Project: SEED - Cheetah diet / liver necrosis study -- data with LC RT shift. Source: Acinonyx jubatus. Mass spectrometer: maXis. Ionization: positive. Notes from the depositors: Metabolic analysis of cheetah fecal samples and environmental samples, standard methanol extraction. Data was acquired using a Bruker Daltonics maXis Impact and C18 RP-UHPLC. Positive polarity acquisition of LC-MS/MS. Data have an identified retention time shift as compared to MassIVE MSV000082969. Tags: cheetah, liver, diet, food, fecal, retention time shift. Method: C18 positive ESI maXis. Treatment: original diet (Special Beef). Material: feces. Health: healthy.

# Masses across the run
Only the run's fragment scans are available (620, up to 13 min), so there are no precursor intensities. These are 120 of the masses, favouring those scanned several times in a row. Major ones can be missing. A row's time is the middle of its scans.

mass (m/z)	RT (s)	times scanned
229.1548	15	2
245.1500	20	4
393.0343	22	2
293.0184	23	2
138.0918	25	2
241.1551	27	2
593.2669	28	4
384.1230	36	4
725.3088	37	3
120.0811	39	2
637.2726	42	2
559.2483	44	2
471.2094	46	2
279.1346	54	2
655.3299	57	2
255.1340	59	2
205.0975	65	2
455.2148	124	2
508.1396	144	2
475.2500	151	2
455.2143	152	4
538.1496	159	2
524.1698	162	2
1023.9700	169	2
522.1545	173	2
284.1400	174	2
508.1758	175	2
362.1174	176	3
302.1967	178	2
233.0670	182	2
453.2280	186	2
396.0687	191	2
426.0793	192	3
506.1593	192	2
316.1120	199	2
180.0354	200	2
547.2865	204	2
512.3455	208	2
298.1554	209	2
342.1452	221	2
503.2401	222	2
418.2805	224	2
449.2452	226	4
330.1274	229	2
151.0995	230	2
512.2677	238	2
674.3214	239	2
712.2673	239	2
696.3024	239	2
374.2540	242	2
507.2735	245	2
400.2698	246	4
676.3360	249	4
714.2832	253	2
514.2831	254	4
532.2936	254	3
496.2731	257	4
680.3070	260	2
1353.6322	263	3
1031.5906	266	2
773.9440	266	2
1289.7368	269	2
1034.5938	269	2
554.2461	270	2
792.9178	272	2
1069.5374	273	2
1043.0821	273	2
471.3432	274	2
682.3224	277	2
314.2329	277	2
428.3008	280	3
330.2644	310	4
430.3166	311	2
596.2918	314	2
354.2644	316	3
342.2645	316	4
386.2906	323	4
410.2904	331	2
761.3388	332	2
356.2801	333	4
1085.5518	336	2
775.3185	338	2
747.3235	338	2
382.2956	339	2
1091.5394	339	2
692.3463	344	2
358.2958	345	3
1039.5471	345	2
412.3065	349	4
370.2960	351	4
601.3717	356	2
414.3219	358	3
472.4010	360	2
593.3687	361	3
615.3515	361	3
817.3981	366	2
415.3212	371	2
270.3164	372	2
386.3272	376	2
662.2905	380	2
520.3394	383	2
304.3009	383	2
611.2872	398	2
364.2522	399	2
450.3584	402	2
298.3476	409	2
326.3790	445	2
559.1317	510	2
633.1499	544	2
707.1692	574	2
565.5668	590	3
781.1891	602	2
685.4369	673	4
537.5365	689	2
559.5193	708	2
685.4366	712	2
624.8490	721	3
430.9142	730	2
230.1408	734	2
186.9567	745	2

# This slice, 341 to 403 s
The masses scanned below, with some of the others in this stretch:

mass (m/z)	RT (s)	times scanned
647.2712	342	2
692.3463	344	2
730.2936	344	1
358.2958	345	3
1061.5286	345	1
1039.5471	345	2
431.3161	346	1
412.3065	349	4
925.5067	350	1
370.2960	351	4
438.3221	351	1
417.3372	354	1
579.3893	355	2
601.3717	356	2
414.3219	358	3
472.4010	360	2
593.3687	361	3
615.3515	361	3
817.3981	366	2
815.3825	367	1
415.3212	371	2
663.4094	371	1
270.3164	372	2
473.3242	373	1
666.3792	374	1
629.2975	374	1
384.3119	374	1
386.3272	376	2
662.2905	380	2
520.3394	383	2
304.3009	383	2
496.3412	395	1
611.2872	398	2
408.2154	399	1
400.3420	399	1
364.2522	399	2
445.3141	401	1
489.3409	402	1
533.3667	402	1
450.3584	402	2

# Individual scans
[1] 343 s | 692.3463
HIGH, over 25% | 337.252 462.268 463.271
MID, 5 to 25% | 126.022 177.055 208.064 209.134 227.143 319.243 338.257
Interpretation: Ion C36H54NO10S+, likely [M+H]+ of C36H53NO10S; structure open. Class: Steroids and steroid derivatives.
Possible structures for C36H53NO10S [M+H]+ (probability): COc1cc(C=CC(=O)OC2CCC3(C)C(C2)CC(O)C2C3CC(O)C3(C)C(C(C)CCC(=O)NCCS(=O)(=O)O)CCC23)ccc1O (in silico) (17%); other (83%)
Assigned peaks: m/z 126.022 C2H8NO3S+; m/z 177.055 C10H9O3+; m/z 208.064 C7H14NO4S+; m/z 209.134 C16H17+; m/z 227.143 C16H19O+; m/z 319.243 C24H31+; m/z 337.252 C24H33O+; m/z 462.268 C26H40NO4S+

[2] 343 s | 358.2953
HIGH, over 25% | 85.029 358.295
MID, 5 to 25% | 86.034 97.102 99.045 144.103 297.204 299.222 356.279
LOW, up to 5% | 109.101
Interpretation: Fragments are those of a acylcarnitine. Mass fits CAR 13:0, C20H39NO4, as [M+H]+.
Assigned peaks: m/z 85.029 C4H5O2+; m/z 97.102 C7H13+; m/z 99.045 C5H7O2+; m/z 109.101 C8H13+; m/z 144.103 C7H14NO2+; m/z 299.222 C17H31O4+ (C3H9N lost); m/z 358.295 C20H40NO4+ precursor

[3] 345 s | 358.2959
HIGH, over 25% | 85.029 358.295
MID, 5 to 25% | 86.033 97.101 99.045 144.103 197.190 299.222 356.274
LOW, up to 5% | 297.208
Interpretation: CAR 13:0, C20H39NO4, [M+H]+; acylcarnitine by its class-specific fragments.
Assigned peaks: m/z 85.029 C4H5O2+; m/z 97.101 C7H13+; m/z 99.045 C5H7O2+; m/z 197.190 C13H25O+; m/z 299.222 C17H31O4+ (C3H9N lost); m/z 358.295 C20H40NO4+ precursor

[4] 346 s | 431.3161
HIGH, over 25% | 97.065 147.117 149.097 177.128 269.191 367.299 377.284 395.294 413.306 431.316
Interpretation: C27H42O4, [M+H]+, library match (level 2). SMILES CC(CCCC(C)C1CCC2C3C(O)CC4=CC(=O)CCC4(C)C3CCC12C)C(=O)O A positional isomer or stereoisomer could give the same spectrum.
Assigned peaks: m/z 97.065 C6H9O+; m/z 147.117 C11H15+; m/z 149.097 C10H13O+; m/z 177.128 C12H17O+; m/z 269.191 C19H25O+; m/z 367.299 C26H39O+ (CH2O2 + H2O lost); m/z 377.284 C27H37O+ (3 H2O lost); m/z 395.294 C27H39O2+ (2 H2O lost); m/z 413.306 C27H41O3+ (H2O lost); m/z 431.316 C27H43O4+ precursor

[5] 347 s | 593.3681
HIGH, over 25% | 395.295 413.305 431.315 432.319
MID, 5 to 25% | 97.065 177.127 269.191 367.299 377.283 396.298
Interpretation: Ion C33H53O9+, likely [M+H]+ of C33H52O9; structure open. Class: Steroids and steroid derivatives.
Assigned peaks: m/z 97.065 C6H9O+; m/z 177.127 C12H17O+; m/z 269.191 C19H25O+; m/z 367.299 C26H39O+; m/z 395.295 C27H39O2+; m/z 413.305 C27H41O3+; m/z 431.315 C27H43O4+

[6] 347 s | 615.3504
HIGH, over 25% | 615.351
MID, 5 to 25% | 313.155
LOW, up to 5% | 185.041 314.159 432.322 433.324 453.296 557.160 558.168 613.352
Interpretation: Elutes with scan 5, and together they fit one molecule, C33H52O9, as [M+H]+ there and [M+Na]+ here. That would make the ion C33H52NaO9+.
Assigned peaks: m/z 453.296 C27H42NaO4+; m/z 615.351 C33H52NaO9+ precursor

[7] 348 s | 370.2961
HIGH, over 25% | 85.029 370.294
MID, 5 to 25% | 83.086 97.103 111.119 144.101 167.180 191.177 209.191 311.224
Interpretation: Level 3: CAR 14:1 | C21H39NO4 | [M+H]+. The chain is known only by its carbons and double bonds.
Assigned peaks: m/z 83.086 C6H11+; m/z 85.029 C4H5O2+; m/z 167.180 C12H23+; m/z 209.191 C14H25O+; m/z 311.224 C18H31O4+ (C3H9N lost); m/z 370.294 C21H40NO4+ precursor

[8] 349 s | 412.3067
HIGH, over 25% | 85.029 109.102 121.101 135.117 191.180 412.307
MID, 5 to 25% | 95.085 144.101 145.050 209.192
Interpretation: Ion formula C23H42NO5+; adduct and structure open.
Assigned peaks: m/z 85.029 C4H5O2+; m/z 95.085 C7H11+; m/z 109.102 C8H13+; m/z 121.101 C9H13+; m/z 135.117 C10H15+; m/z 145.050 C6H9O4+; m/z 191.180 C14H23+; m/z 412.307 C23H42NO5+ precursor

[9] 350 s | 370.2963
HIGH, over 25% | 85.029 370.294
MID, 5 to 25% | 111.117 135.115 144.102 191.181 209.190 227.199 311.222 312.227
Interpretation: Lipid: CAR 14:1 (C21H39NO4, [M+H]+). The chain is known only by its carbons and double bonds.
Assigned peaks: m/z 85.029 C4H5O2+; m/z 111.117 C8H15+; m/z 144.102 C7H14NO2+; m/z 209.190 C14H25O+; m/z 311.222 C18H31O4+ (C3H9N lost); m/z 370.294 C21H40NO4+ precursor

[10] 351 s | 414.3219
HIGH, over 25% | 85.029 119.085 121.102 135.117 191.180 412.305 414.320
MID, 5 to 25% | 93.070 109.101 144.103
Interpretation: Fragments are those of a acylcarnitine. Mass fits CAR 16:1;O, C23H43NO5, as [M+H]+.
Assigned peaks: m/z 85.029 C4H5O2+; m/z 93.070 C7H9+; m/z 109.101 C8H13+; m/z 119.085 C9H11+; m/z 121.102 C9H13+; m/z 135.117 C10H15+; m/z 191.180 C14H23+; m/z 414.320 C23H44NO5+ precursor

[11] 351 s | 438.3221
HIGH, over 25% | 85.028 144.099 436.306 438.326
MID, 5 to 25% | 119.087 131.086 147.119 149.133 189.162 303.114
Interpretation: Ion formula probably C25H44NO5+.

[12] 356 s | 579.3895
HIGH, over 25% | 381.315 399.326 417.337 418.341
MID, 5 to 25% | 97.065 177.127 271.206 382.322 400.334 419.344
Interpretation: Ion C33H55O8+, likely [M+H]+ of C33H54O8; structure open. Class: Steroids and steroid derivatives.
Assigned peaks: m/z 97.065 C6H9O+; m/z 177.127 C12H17O+; m/z 271.206 C19H27O+; m/z 381.315 C27H41O+; m/z 382.322 C27H42O+•; m/z 399.326 C27H43O2+; m/z 400.334 C27H44O2+•; m/z 417.337 C27H45O3+

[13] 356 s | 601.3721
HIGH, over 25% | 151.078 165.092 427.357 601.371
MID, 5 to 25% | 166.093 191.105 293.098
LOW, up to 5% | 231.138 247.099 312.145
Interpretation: Comes out with scan 12, and together they fit one molecule, C33H54O8, as [M+H]+ there and [M+Na]+ here. That would make the ion C33H54NaO8+.
Assigned peaks: m/z 165.092 C10H13O2+; m/z 191.105 C10H16NaO2+; m/z 231.138 C15H19O2+; m/z 601.371 C33H54NaO8+ precursor

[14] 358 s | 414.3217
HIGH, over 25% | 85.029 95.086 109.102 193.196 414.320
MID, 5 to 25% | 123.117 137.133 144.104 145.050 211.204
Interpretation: Ion formula C23H44NO5+; adduct and structure open.
Assigned peaks: m/z 85.029 C4H5O2+; m/z 95.086 C7H11+; m/z 109.102 C8H13+; m/z 123.117 C9H15+; m/z 137.133 C10H17+; m/z 145.050 C6H9O4+; m/z 193.196 C14H25+; m/z 414.320 C23H44NO5+ precursor

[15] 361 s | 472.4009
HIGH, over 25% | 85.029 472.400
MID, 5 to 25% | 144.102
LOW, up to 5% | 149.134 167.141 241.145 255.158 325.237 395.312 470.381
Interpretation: acylcarnitine; CAR 20:0;O; C27H53NO5; [M+H]+. The places of the oxygens and of any double bond are not determined.
Assigned peaks: m/z 85.029 C4H5O2+; m/z 144.102 C7H14NO2+; m/z 241.145 C13H21O4+; m/z 472.400 C27H54NO5+ precursor

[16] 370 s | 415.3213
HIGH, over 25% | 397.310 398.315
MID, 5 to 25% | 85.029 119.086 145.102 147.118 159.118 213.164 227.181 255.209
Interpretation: [M+H-2H2O]+ of trihydroxycholestanoic acid (C27H46O5); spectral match. CC(CCCC(C)C1CCC2C3C(O)CC4CC(O)CCC4(C)C3CC(O)C12C)C(=O)O A positional isomer or stereoisomer could give the same spectrum. (Steroids and steroid derivatives).
Assigned peaks: m/z 119.086 C9H11+; m/z 145.102 C11H13+; m/z 147.118 C11H15+; m/z 213.164 C16H21+; m/z 227.181 C17H23+; m/z 397.310 C27H41O2+ (H2O lost)

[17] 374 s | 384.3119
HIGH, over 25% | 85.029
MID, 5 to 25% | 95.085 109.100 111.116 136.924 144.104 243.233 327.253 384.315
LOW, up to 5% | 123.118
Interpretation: Ion formula C22H42NO4+; adduct and structure open. Class: Fatty Acyls.
Assigned peaks: m/z 85.029 C4H5O2+; m/z 95.085 C7H11+; m/z 111.116 C8H15+; m/z 243.233 C15H31O2+; m/z 327.253 C19H35O4+ (C3H7N lost); m/z 384.315 C22H42NO4+ precursor

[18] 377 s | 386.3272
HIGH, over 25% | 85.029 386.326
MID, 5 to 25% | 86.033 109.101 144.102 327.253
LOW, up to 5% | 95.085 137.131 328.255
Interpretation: Fragments are those of a acylcarnitine. Mass fits CAR 15:0, C22H43NO4, as [M+H]+.
Assigned peaks: m/z 85.029 C4H5O2+; m/z 95.085 C7H11+; m/z 109.101 C8H13+; m/z 144.102 C7H14NO2+; m/z 327.253 C19H35O4+ (C3H9N lost); m/z 386.326 C22H44NO4+ precursor

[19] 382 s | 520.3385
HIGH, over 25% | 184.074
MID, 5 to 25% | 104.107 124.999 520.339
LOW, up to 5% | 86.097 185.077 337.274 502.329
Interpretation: LPC 18:2, C26H50NO7P, [M+H]+; lysophosphatidylcholine by its class-specific fragments.
Assigned peaks: m/z 104.107 C5H14NO+; m/z 124.999 C2H6O4P+; m/z 184.074 C5H15NO4P+; m/z 520.339 C26H51NO7P+ precursor

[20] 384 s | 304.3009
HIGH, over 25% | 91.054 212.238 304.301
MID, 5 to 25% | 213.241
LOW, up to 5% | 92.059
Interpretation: [M]+ of C21H38N: Benzododecinium, CCCCCCCCCCCC[N+](C)(C)Cc1ccccc1, or an isomer much like it. Class: Benzene and substituted derivatives.
Assigned peaks: m/z 91.054 C7H7+; m/z 212.238 C14H30N+ (C7H8 lost); m/z 304.301 C21H38N+ precursor

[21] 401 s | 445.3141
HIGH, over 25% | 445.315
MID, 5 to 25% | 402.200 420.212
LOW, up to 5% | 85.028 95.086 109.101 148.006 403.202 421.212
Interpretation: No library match. No formula scored well. Small ions: 109.101 C8H13+, 95.086 C7H11+, 85.028 C4H5O2+.

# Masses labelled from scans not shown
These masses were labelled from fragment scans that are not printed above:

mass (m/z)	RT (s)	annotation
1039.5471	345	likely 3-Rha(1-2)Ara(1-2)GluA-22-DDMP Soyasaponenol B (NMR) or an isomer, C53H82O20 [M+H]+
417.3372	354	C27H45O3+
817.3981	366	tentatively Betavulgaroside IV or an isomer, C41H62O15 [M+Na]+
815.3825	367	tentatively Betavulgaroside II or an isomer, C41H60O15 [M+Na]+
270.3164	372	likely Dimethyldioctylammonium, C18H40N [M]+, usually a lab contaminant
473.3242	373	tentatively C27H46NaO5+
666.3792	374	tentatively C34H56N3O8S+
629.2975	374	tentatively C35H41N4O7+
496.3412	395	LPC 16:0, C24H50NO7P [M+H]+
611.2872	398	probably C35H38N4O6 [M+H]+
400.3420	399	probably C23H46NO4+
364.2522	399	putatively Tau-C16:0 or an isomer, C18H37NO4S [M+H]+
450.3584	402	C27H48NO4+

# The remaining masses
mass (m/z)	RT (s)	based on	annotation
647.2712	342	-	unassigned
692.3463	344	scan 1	probably C36H53NO10S [M+H]+
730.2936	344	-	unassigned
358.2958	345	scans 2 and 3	CAR 13:0, C20H39NO4 [M+H]+
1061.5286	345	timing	probably [M+Na]+ of the molecule that gives 1039.5471 (C53H82O20)
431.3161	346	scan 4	putatively CC(CCCC(C)C1CCC2C3C(O)CC4=CC(=O)CCC4(C)C3CCC12C)C(=O)O, C27H42O4 [M+H]+
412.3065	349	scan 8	C23H42NO5+
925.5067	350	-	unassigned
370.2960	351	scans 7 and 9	CAR 14:1, C21H39NO4 [M+H]+
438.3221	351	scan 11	tentatively C25H44NO5+
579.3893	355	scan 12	probably C33H54O8 [M+H]+
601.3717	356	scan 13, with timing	probably [M+Na]+ of the molecule that gives 579.3893 (C33H54O8)
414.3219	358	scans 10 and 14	CAR 16:1;O, C23H43NO5 [M+H]+
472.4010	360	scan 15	CAR 20:0;O, C27H53NO5 [M+H]+
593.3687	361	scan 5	probably C33H52O9 [M+H]+
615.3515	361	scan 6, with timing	probably [M+Na]+ of the molecule that gives 593.3687 (C33H52O9)
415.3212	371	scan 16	putatively trihydroxycholestanoic acid, C27H46O5 [M+H-2H2O]+
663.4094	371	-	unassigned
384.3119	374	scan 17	C22H42NO4+
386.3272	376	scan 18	CAR 15:0, C22H43NO4 [M+H]+
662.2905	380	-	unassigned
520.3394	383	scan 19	LPC 18:2, C26H50NO7P [M+H]+
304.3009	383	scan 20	Benzododecinium or an isomer, C21H38N [M]+, usually a lab contaminant
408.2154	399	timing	probably [M+2Na-H]+ of the molecule that gives 364.2522 (putatively Tau-C16:0 or an isomer)
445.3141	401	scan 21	unassigned
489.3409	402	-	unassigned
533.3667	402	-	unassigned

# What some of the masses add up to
- At 345 s, 2 masses probably come from one molecule, likely 3-Rha(1-2)Ara(1-2)GluA-22-DDMP Soyasaponenol B (NMR) or an isomer (C53H82O20): 1039.5471 [M+H]+ and 1061.5286 [M+Na]+.
- At 355 s, 2 masses probably come from one molecule, C33H54O8: 579.3893 [M+H]+ and 601.3717 [M+Na]+.
- At 361 s, 2 masses probably come from one molecule, C33H52O9: 593.3687 [M+H]+ and 615.3515 [M+Na]+.
- At 399 s, 2 masses probably come from one molecule, putatively Tau-C16:0 or an isomer (C18H37NO4S): 364.2522 [M+H]+ and 408.2154 [M+2Na-H]+.